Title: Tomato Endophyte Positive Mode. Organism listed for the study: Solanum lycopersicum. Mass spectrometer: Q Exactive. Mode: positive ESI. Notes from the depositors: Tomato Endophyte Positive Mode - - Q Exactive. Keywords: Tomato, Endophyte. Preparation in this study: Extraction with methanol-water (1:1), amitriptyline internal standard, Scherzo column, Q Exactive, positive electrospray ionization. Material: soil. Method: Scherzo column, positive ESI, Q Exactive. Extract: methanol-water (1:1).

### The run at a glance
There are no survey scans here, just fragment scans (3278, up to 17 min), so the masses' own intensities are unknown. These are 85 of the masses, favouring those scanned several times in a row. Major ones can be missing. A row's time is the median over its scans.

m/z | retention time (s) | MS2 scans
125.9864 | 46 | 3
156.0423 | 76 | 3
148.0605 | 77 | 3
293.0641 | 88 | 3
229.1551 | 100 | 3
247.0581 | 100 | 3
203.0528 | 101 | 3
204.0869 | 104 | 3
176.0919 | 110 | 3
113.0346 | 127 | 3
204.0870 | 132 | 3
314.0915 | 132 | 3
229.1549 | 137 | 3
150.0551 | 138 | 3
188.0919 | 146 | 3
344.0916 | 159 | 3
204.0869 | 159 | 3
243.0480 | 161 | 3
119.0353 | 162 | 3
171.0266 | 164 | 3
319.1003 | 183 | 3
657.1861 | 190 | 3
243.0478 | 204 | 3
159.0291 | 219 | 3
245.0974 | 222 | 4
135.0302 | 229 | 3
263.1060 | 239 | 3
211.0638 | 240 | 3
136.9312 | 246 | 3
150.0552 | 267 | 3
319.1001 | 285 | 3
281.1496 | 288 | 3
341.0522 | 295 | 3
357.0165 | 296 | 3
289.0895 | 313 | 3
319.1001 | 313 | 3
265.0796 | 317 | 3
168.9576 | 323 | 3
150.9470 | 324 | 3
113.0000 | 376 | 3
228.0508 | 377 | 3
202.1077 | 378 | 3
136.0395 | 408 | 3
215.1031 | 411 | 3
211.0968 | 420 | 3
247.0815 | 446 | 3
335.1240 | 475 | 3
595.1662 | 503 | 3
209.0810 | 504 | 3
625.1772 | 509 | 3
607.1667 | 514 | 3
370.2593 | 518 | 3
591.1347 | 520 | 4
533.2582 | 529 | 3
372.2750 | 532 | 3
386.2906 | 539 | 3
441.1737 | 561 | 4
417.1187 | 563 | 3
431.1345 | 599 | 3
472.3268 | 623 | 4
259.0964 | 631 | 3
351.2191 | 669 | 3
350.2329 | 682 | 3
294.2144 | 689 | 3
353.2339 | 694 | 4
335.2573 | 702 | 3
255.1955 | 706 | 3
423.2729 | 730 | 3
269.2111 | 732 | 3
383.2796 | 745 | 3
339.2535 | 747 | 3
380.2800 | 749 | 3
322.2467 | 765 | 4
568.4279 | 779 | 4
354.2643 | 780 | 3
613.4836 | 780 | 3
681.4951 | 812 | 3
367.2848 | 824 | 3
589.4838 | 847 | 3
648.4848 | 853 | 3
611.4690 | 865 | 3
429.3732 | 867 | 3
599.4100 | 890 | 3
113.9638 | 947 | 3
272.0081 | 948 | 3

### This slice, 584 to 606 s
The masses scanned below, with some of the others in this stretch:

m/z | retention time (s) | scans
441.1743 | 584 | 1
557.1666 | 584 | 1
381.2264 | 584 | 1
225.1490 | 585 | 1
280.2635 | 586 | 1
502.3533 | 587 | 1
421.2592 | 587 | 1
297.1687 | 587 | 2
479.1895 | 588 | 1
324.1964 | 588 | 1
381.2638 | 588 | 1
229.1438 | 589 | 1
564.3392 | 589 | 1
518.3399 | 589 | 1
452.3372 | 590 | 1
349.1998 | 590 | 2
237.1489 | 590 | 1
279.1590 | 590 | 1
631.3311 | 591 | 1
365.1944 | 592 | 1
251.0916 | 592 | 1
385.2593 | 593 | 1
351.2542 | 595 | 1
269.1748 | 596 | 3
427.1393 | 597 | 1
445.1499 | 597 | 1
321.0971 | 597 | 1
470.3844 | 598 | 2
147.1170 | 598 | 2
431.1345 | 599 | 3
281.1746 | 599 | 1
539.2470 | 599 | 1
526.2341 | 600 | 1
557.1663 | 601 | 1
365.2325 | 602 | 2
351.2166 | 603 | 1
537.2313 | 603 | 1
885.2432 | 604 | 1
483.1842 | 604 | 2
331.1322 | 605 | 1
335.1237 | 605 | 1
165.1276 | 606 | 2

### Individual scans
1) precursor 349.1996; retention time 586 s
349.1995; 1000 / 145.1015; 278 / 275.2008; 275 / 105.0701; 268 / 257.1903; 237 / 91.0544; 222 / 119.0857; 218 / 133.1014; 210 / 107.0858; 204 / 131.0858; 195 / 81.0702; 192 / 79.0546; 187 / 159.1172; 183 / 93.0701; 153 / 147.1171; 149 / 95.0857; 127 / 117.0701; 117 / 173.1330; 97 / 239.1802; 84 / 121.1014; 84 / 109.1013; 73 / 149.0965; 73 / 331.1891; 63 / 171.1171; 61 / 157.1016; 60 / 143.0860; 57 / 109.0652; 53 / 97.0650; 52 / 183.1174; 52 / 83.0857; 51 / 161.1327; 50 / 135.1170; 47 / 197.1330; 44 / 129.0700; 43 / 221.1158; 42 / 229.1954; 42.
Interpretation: Ion C18H30NaO5+, likely [M+Na]+ of C18H30O5; structure open. Confidence 0.80.
Peaks:
  349.1995 = C18H30NaO5+ precursor
  331.1891 = C18H28NaO4+ loss of H2O
  275.2008 = C18H27O2+
  257.1903 = C18H25O+
  229.1954 = C17H25+
  221.1158 = C11H18NaO3+
  197.1330 = C15H17+
  183.1174 = C14H15+
  173.1330 = C13H17+
  171.1171 = C13H15+
  161.1327 = C12H17+
  159.1172 = C12H15+
  157.1016 = C12H13+
  149.0965 = C10H13O+
  147.1171 = C11H15+
  145.1015 = C11H13+
  143.0860 = C11H11+
  135.1170 = C10H15+
  133.1014 = C10H13+
  131.0858 = C10H11+
  129.0700 = C10H9+
  121.1014 = C9H13+
  119.0857 = C9H11+
  117.0701 = C9H9+
  109.1013 = C8H13+
  109.0652 = C7H9O+
  107.0858 = C8H11+
  105.0701 = C8H9+
  97.0650 = C6H9O+
  95.0857 = C7H11+
  93.0701 = C7H9+
  91.0544 = C7H7+
  83.0857 = C6H11+
  81.0702 = C6H9+
  79.0546 = C6H7+

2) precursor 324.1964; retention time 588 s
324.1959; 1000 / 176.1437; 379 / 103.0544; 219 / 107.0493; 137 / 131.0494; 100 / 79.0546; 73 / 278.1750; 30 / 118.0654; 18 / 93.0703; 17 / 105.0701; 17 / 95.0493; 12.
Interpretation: The ion is C21H26NO2+. Confidence 0.99.
Peaks:
  324.1959 = C21H26NO2+ precursor
  176.1437 = C12H18N+
  131.0494 = C9H7O+
  118.0654 = C8H8N+
  107.0493 = C7H7O+
  105.0701 = C8H9+
  103.0544 = C8H7+
  93.0703 = C7H9+
  79.0546 = C6H7+

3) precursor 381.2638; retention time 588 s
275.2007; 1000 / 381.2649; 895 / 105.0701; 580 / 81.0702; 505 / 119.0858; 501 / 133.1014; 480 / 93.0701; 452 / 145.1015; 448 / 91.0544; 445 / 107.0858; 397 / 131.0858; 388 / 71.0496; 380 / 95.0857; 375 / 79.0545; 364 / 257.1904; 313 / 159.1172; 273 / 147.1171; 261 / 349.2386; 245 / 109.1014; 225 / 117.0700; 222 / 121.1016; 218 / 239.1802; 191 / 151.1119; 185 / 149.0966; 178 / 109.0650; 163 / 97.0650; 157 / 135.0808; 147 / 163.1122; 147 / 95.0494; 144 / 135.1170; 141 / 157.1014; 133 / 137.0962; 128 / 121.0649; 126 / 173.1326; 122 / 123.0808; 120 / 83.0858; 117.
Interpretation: The ion is C22H37O5+. Confidence 1.00.
Peaks:
  381.2649 = C22H37O5+ precursor
  349.2386 = C21H33O4+ loss of CH4O
  275.2007 = C18H27O2+
  173.1326 = C13H17+
  163.1122 = C11H15O+
  159.1172 = C12H15+
  157.1014 = C12H13+
  151.1119 = C10H15O+
  149.0966 = C10H13O+
  147.1171 = C11H15+
  145.1015 = C11H13+
  137.0962 = C9H13O+
  135.1170 = C10H15+
  135.0808 = C9H11O+
  133.1014 = C10H13+
  131.0858 = C10H11+
  123.0808 = C8H11O+
  121.1016 = C9H13+
  121.0649 = C8H9O+
  119.0858 = C9H11+
  117.0700 = C9H9+
  109.1014 = C8H13+
  109.0650 = C7H9O+
  107.0858 = C8H11+
  105.0701 = C8H9+
  97.0650 = C6H9O+
  95.0857 = C7H11+
  95.0494 = C6H7O+
  93.0701 = C7H9+
  91.0544 = C7H7+
  83.0858 = C6H11+
  81.0702 = C6H9+
  79.0545 = C6H7+
  71.0496 = C4H7O+

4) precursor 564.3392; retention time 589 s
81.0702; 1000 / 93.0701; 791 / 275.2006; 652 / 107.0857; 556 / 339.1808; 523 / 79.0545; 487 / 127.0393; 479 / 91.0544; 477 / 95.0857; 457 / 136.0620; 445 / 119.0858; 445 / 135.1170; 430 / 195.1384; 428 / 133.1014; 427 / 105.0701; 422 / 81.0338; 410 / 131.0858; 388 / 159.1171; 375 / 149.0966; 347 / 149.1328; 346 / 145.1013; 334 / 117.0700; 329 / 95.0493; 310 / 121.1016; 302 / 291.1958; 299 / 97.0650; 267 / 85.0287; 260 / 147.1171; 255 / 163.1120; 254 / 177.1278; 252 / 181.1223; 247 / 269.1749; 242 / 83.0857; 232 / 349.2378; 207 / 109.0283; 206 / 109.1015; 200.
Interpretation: Best ion formula, uncertain: C27H50NO11+. Confidence 0.59.
Peaks:
  291.1958 = C18H27O3+
  275.2006 = C18H27O2+
  269.1749 = C15H25O4+
  195.1384 = C12H19O2+
  181.1223 = C11H17O2+
  177.1278 = C12H17O+
  163.1120 = C11H15O+
  159.1171 = C12H15+
  149.1328 = C11H17+
  149.0966 = C10H13O+
  147.1171 = C11H15+
  145.1013 = C11H13+
  135.1170 = C10H15+
  133.1014 = C10H13+
  131.0858 = C10H11+
  127.0393 = C6H7O3+
  121.1016 = C9H13+
  119.0858 = C9H11+
  117.0700 = C9H9+
  109.1015 = C8H13+
  109.0283 = C6H5O2+
  107.0857 = C8H11+
  105.0701 = C8H9+
  97.0650 = C6H9O+
  95.0857 = C7H11+
  95.0493 = C6H7O+
  93.0701 = C7H9+
  91.0544 = C7H7+
  85.0287 = C4H5O2+
  83.0857 = C6H11+
  81.0702 = C6H9+
  81.0338 = C5H5O+
  79.0545 = C6H7+

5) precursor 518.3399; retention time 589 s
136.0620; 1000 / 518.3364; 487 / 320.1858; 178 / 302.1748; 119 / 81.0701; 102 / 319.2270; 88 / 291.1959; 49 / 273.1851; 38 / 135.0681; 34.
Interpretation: Small ions: 136.0620 C5H6N5+, 81.0701 C6H9+. Often a marker: 136.0620 (protonated adenine); isomers are possible. No formula scored well. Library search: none.

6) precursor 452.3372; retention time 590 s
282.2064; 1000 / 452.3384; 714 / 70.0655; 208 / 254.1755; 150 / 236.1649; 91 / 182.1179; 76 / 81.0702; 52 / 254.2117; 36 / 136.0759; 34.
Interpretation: Best ion formula, uncertain: C26H46NO5+. Confidence 0.68.
Peaks:
  452.3384 = C26H46NO5+ precursor
  282.2064 = C16H28NO3+
  254.1755 = C14H24NO3+
  236.1649 = C14H22NO2+
  182.1179 = C10H16NO2+
  81.0702 = C6H9+
  70.0655 = C4H8N+

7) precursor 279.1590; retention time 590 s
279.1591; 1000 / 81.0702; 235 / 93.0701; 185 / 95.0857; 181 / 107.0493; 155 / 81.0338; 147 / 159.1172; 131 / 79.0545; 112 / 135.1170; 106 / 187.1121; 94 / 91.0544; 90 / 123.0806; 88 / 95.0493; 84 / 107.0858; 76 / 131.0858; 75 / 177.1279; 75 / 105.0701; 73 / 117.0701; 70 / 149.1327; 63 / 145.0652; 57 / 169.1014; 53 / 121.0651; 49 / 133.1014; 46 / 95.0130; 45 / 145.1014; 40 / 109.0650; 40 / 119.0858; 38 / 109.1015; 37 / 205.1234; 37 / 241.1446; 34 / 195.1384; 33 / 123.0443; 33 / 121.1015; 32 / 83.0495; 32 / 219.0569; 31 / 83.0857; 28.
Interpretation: The ion is C16H23O4+. Confidence 0.98.
Peaks:
  279.1591 = C16H23O4+ precursor
  241.1446 = C13H21O4+ loss of C3H2
  205.1234 = C13H17O2+ loss of C3H6O2
  195.1384 = C12H19O2+ loss of C4H4O2
  187.1121 = C13H15O+ loss of C3H8O3
  177.1279 = C12H17O+
  169.1014 = C13H13+
  159.1172 = C12H15+
  149.1327 = C11H17+
  145.1014 = C11H13+
  145.0652 = C10H9O+
  135.1170 = C10H15+
  133.1014 = C10H13+
  131.0858 = C10H11+
  123.0806 = C8H11O+
  123.0443 = C7H7O2+
  121.1015 = C9H13+
  121.0651 = C8H9O+
  119.0858 = C9H11+
  117.0701 = C9H9+
  109.1015 = C8H13+
  109.0650 = C7H9O+
  107.0858 = C8H11+
  107.0493 = C7H7O+
  105.0701 = C8H9+
  95.0857 = C7H11+
  95.0493 = C6H7O+
  95.0130 = C5H3O2+
  93.0701 = C7H9+
  91.0544 = C7H7+
  83.0857 = C6H11+
  83.0495 = C5H7O+
  81.0702 = C6H9+
  81.0338 = C5H5O+
  79.0545 = C6H7+

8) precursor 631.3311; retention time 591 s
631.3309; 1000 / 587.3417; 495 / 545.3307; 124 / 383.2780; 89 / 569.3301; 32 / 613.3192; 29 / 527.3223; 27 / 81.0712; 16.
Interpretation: Ion C29H52NaO13+, likely [M+Na]+ of C29H52O13; structure open. Confidence 0.81.
Peaks:
  631.3309 = C29H52NaO13+ precursor
  613.3192 = C29H50NaO12+ loss of H2O
  587.3417 = C28H52NaO11+ loss of CO2
  569.3301 = C28H50NaO10+ loss of CH2O3
  545.3307 = C26H50NaO10+ loss of C3H2O3
  383.2780 = C20H40NaO5+

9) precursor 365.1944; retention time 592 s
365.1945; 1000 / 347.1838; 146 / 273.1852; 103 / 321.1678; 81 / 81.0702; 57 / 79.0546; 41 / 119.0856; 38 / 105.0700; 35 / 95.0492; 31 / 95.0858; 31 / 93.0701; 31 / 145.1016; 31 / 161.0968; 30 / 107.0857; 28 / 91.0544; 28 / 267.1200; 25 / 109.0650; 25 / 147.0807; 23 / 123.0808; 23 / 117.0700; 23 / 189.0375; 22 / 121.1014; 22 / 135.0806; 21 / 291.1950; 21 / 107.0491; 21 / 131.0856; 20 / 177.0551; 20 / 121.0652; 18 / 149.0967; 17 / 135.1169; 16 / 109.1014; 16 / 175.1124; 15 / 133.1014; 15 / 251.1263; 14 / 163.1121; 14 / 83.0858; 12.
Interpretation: Best ion formula, uncertain: C18H30NaO6+. Confidence 0.64.
Peaks:
  365.1945 = C18H30NaO6+ precursor
  347.1838 = C18H28NaO5+ loss of H2O
  321.1678 = C16H26NaO5+ loss of C2H4O
  291.1950 = C18H27O3+
  273.1852 = C18H25O2+
  267.1200 = C12H20NaO5+ loss of C6H10O
  251.1263 = C12H20NaO4+
  189.0375 = C5H10NaO6+
  177.0551 = C10H9O3+
  175.1124 = C12H15O+
  163.1121 = C11H15O+
  161.0968 = C11H13O+
  149.0967 = C10H13O+
  147.0807 = C10H11O+
  145.1016 = C11H13+
  135.1169 = C10H15+
  135.0806 = C9H11O+
  133.1014 = C10H13+
  131.0856 = C10H11+
  123.0808 = C8H11O+
  121.1014 = C9H13+
  121.0652 = C8H9O+
  119.0856 = C9H11+
  117.0700 = C9H9+
  109.1014 = C8H13+
  109.0650 = C7H9O+
  107.0857 = C8H11+
  107.0491 = C7H7O+
  105.0700 = C8H9+
  95.0858 = C7H11+
  95.0492 = C6H7O+
  93.0701 = C7H9+
  91.0544 = C7H7+
  83.0858 = C6H11+
  81.0702 = C6H9+
  79.0546 = C6H7+

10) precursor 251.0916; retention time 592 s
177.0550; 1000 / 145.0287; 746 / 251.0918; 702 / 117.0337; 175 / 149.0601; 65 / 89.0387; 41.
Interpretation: The ion is C13H15O5+. Confidence 1.00. Likely class: Cinnamic acids and derivatives.
Possible structures (probability):
  COc1cc(C=CC(=O)OCC2CO2)ccc1O as [M+H]+ 17%
  1-feruloyl-glycerol, COc1cc(C=CC(=O)OCC(O)CO)ccc1O as [M+H-H2O]+ 16%
  none of these 67%
Peaks:
  251.0918 = C13H15O5+ precursor
  177.0550 = C10H9O3+ loss of C3H6O2
  149.0601 = C9H9O2+
  145.0287 = C9H5O2+
  117.0337 = C8H5O+
  89.0387 = C7H5+

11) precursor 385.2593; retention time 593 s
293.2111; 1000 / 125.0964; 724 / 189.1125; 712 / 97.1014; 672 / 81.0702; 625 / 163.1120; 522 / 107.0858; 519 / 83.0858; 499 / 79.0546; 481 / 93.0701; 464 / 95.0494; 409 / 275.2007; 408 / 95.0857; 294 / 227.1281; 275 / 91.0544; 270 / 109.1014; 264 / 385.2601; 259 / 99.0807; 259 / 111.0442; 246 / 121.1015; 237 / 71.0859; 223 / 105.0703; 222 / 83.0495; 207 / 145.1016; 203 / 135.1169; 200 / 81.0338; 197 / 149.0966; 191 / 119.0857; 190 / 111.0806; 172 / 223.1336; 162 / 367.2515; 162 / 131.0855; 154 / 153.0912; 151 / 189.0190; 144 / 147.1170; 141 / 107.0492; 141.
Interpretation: The ion is C21H37O6+. Confidence 0.99.
Peaks:
  385.2601 = C21H37O6+ precursor
  293.2111 = C18H29O3+ loss of C3H8O3
  275.2007 = C18H27O2+
  227.1281 = C12H19O4+
  223.1336 = C13H19O3+
  189.1125 = C9H17O4+
  163.1120 = C11H15O+
  153.0912 = C9H13O2+
  149.0966 = C10H13O+
  147.1170 = C11H15+
  145.1016 = C11H13+
  135.1169 = C10H15+
  131.0855 = C10H11+
  125.0964 = C8H13O+
  121.1015 = C9H13+
  119.0857 = C9H11+
  111.0806 = C7H11O+
  111.0442 = C6H7O2+
  109.1014 = C8H13+
  107.0858 = C8H11+
  107.0492 = C7H7O+
  105.0703 = C8H9+
  99.0807 = C6H11O+
  97.1014 = C7H13+
  95.0857 = C7H11+
  95.0494 = C6H7O+
  93.0701 = C7H9+
  91.0544 = C7H7+
  83.0858 = C6H11+
  83.0495 = C5H7O+
  81.0702 = C6H9+
  81.0338 = C5H5O+
  79.0546 = C6H7+
  71.0859 = C5H11+

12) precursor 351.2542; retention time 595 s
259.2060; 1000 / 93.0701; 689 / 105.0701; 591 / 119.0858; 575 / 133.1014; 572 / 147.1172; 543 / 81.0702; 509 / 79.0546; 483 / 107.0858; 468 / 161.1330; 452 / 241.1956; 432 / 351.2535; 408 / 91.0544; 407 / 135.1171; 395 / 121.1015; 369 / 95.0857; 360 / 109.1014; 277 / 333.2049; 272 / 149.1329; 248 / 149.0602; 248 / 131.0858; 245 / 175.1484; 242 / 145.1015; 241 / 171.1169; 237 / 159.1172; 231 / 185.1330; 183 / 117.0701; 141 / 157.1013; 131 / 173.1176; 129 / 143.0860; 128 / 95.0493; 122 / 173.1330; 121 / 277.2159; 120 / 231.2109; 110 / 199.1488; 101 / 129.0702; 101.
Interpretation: A weak lead: MG 18:4, C21H34O4, [M+H]+. Confidence 0.69.
Peaks:
  351.2535 = C21H35O4+ precursor
  277.2159 = C18H29O2+ loss of C3H6O2
  259.2060 = C18H27O+ loss of C3H8O3
  241.1956 = C18H25+
  231.2109 = C17H27+
  185.1330 = C14H17+
  175.1484 = C13H19+
  173.1330 = C13H17+
  173.1176 = C9H17O3+
  171.1169 = C13H15+
  161.1330 = C12H17+
  159.1172 = C12H15+
  157.1013 = C12H13+
  149.1329 = C11H17+
  149.0602 = C9H9O2+
  147.1172 = C11H15+
  145.1015 = C11H13+
  143.0860 = C11H11+
  135.1171 = C10H15+
  133.1014 = C10H13+
  131.0858 = C10H11+
  129.0702 = C10H9+
  121.1015 = C9H13+
  119.0858 = C9H11+
  117.0701 = C9H9+
  109.1014 = C8H13+
  107.0858 = C8H11+
  105.0701 = C8H9+
  95.0857 = C7H11+
  95.0493 = C6H7O+
  93.0701 = C7H9+
  91.0544 = C7H7+
  81.0702 = C6H9+
  79.0546 = C6H7+

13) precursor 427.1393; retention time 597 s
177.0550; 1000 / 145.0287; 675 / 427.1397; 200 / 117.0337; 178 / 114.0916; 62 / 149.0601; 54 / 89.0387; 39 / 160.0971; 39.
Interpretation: The ion is C23H23O8+. Confidence 0.97. Likely class: Cinnamic acids and derivatives.
Possible structures for C23H24O9 [M+H-H2O]+ (probability):
  Diferuloyl glycerol, COc1cc(C=CC(=O)OCC(O)COC(=O)C=Cc2ccc(O)c(OC)c2)ccc1O 14%
  1,2-diferuloyl-glycerol, COc1cc(C=CC(=O)OCC(CO)OC(=O)C=Cc2ccc(O)c(OC)c2)ccc1O 8%
  none of these 78%
Peaks:
  427.1397 = C23H23O8+ precursor
  177.0550 = C10H9O3+
  149.0601 = C9H9O2+
  145.0287 = C9H5O2+
  117.0337 = C8H5O+

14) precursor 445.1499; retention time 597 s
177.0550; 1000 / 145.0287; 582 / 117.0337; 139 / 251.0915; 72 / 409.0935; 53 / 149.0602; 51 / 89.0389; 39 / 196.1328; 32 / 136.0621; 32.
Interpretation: [M+H]+ of C23H24O9; best candidate, uncertain: Diferuloyl glycerol, COc1cc(C=CC(=O)OCC(O)COC(=O)C=Cc2ccc(O)c(OC)c2)ccc1O. Confidence 0.60. Likely class: Cinnamic acids and derivatives.
Possible structures for C23H24O9 [M+H]+ (probability):
  Diferuloyl glycerol, COc1cc(C=CC(=O)OCC(O)COC(=O)C=Cc2ccc(O)c(OC)c2)ccc1O 60%
  1,2-diferuloyl-glycerol, COc1cc(C=CC(=O)OCC(CO)OC(=O)C=Cc2ccc(O)c(OC)c2)ccc1O 26%
  none of these 14%
Peaks:
  251.0915 = C13H15O5+
  177.0550 = C10H9O3+
  149.0602 = C9H9O2+
  145.0287 = C9H5O2+
  117.0337 = C8H5O+

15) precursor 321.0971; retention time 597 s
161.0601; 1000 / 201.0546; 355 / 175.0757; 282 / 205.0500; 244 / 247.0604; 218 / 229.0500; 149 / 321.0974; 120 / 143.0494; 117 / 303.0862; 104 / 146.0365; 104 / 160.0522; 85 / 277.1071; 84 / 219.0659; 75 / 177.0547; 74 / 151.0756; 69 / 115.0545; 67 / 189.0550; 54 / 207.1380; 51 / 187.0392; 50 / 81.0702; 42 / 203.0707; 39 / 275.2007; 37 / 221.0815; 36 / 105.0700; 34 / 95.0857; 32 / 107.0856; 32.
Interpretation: The ion is C16H17O7+. Confidence 1.00.
Peaks:
  321.0974 = C16H17O7+ precursor
  303.0862 = C16H15O6+ loss of H2O
  277.1071 = C15H17O5+ loss of CO2
  247.0604 = C13H11O5+ loss of C3H6O2
  229.0500 = C13H9O4+ loss of C3H8O3
  219.0659 = C12H11O4+
  205.0500 = C11H9O4+
  201.0546 = C12H9O3+
  189.0550 = C11H9O3+
  187.0392 = C11H7O3+
  177.0547 = C10H9O3+
  175.0757 = C11H11O2+
  161.0601 = C10H9O2+
  151.0756 = C9H11O2+
  146.0365 = C9H6O2+•
  143.0494 = C10H7O+
  115.0545 = C9H7+
  81.0702 = C6H9+

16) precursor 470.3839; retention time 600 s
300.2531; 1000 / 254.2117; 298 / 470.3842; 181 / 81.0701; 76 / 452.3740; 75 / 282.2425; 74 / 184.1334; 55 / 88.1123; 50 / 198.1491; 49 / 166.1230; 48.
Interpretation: The ion is C27H52NO5+. Confidence 0.93.
Peaks:
  470.3842 = C27H52NO5+ precursor
  452.3740 = C27H50NO4+ loss of H2O
  300.2531 = C17H34NO3+
  282.2425 = C17H32NO2+
  254.2117 = C15H28NO2+
  198.1491 = C11H20NO2+
  184.1334 = C10H18NO2+
  166.1230 = C10H16NO+
  88.1123 = C5H14N+
  81.0701 = C6H9+

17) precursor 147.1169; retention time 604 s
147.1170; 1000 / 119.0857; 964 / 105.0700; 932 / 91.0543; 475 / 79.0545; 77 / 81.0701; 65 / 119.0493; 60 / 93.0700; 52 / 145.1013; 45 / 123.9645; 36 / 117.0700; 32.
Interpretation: The ion is C11H15+. Confidence 1.00.
Peaks:
  147.1170 = C11H15+ precursor
  119.0857 = C9H11+ loss of C2H4
  105.0700 = C8H9+ loss of C3H6
  93.0700 = C7H9+ loss of C4H6
  91.0543 = C7H7+ loss of C4H8
  81.0701 = C6H9+ loss of C5H6
  79.0545 = C6H7+ loss of C5H8

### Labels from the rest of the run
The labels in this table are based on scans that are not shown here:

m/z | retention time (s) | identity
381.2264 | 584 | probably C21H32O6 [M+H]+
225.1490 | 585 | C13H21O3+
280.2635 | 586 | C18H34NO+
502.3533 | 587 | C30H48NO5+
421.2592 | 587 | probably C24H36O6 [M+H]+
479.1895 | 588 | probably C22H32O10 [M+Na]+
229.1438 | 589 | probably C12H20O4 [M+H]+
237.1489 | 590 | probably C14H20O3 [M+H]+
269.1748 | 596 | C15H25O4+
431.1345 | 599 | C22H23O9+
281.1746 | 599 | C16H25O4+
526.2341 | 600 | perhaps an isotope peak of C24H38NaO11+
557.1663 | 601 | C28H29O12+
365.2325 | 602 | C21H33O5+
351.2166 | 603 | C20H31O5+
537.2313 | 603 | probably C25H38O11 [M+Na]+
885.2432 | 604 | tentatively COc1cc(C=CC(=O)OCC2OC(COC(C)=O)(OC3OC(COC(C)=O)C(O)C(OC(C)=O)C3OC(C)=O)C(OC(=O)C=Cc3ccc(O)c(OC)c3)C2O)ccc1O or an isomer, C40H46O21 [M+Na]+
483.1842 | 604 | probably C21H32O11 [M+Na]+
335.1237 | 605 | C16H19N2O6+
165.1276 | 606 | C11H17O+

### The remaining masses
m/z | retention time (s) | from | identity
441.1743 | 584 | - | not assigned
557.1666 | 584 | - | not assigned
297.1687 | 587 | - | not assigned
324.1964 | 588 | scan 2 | C21H26NO2+
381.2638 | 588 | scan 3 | C22H37O5+
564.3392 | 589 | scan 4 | tentatively C27H50NO11+
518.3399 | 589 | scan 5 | not assigned
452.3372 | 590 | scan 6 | tentatively C26H46NO5+
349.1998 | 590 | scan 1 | probably C18H30O5 [M+Na]+
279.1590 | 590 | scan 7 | C16H23O4+
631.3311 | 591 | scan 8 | probably C29H52O13 [M+Na]+
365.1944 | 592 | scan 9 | tentatively C18H30NaO6+
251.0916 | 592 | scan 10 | C13H15O5+
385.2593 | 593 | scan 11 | C21H37O6+
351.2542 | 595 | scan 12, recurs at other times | tentatively MG 18:4, C21H34O4 [M+H]+ (perhaps background, or a peak's tail)
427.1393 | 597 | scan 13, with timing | probably [M+H-H2O]+ of the molecule that gives 445.1499 (tentatively Diferuloyl glycerol)
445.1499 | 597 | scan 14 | tentatively Diferuloyl glycerol, C23H24O9 [M+H]+
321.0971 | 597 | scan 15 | C16H17O7+
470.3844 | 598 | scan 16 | C27H52NO5+
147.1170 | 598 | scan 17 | C11H15+
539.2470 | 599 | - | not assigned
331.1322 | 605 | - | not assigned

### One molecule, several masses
- At 597 s, 2 masses probably come from one molecule, tentatively Diferuloyl glycerol (C23H24O9): 445.1499 [M+H]+ and 427.1393 [M+H-H2O]+.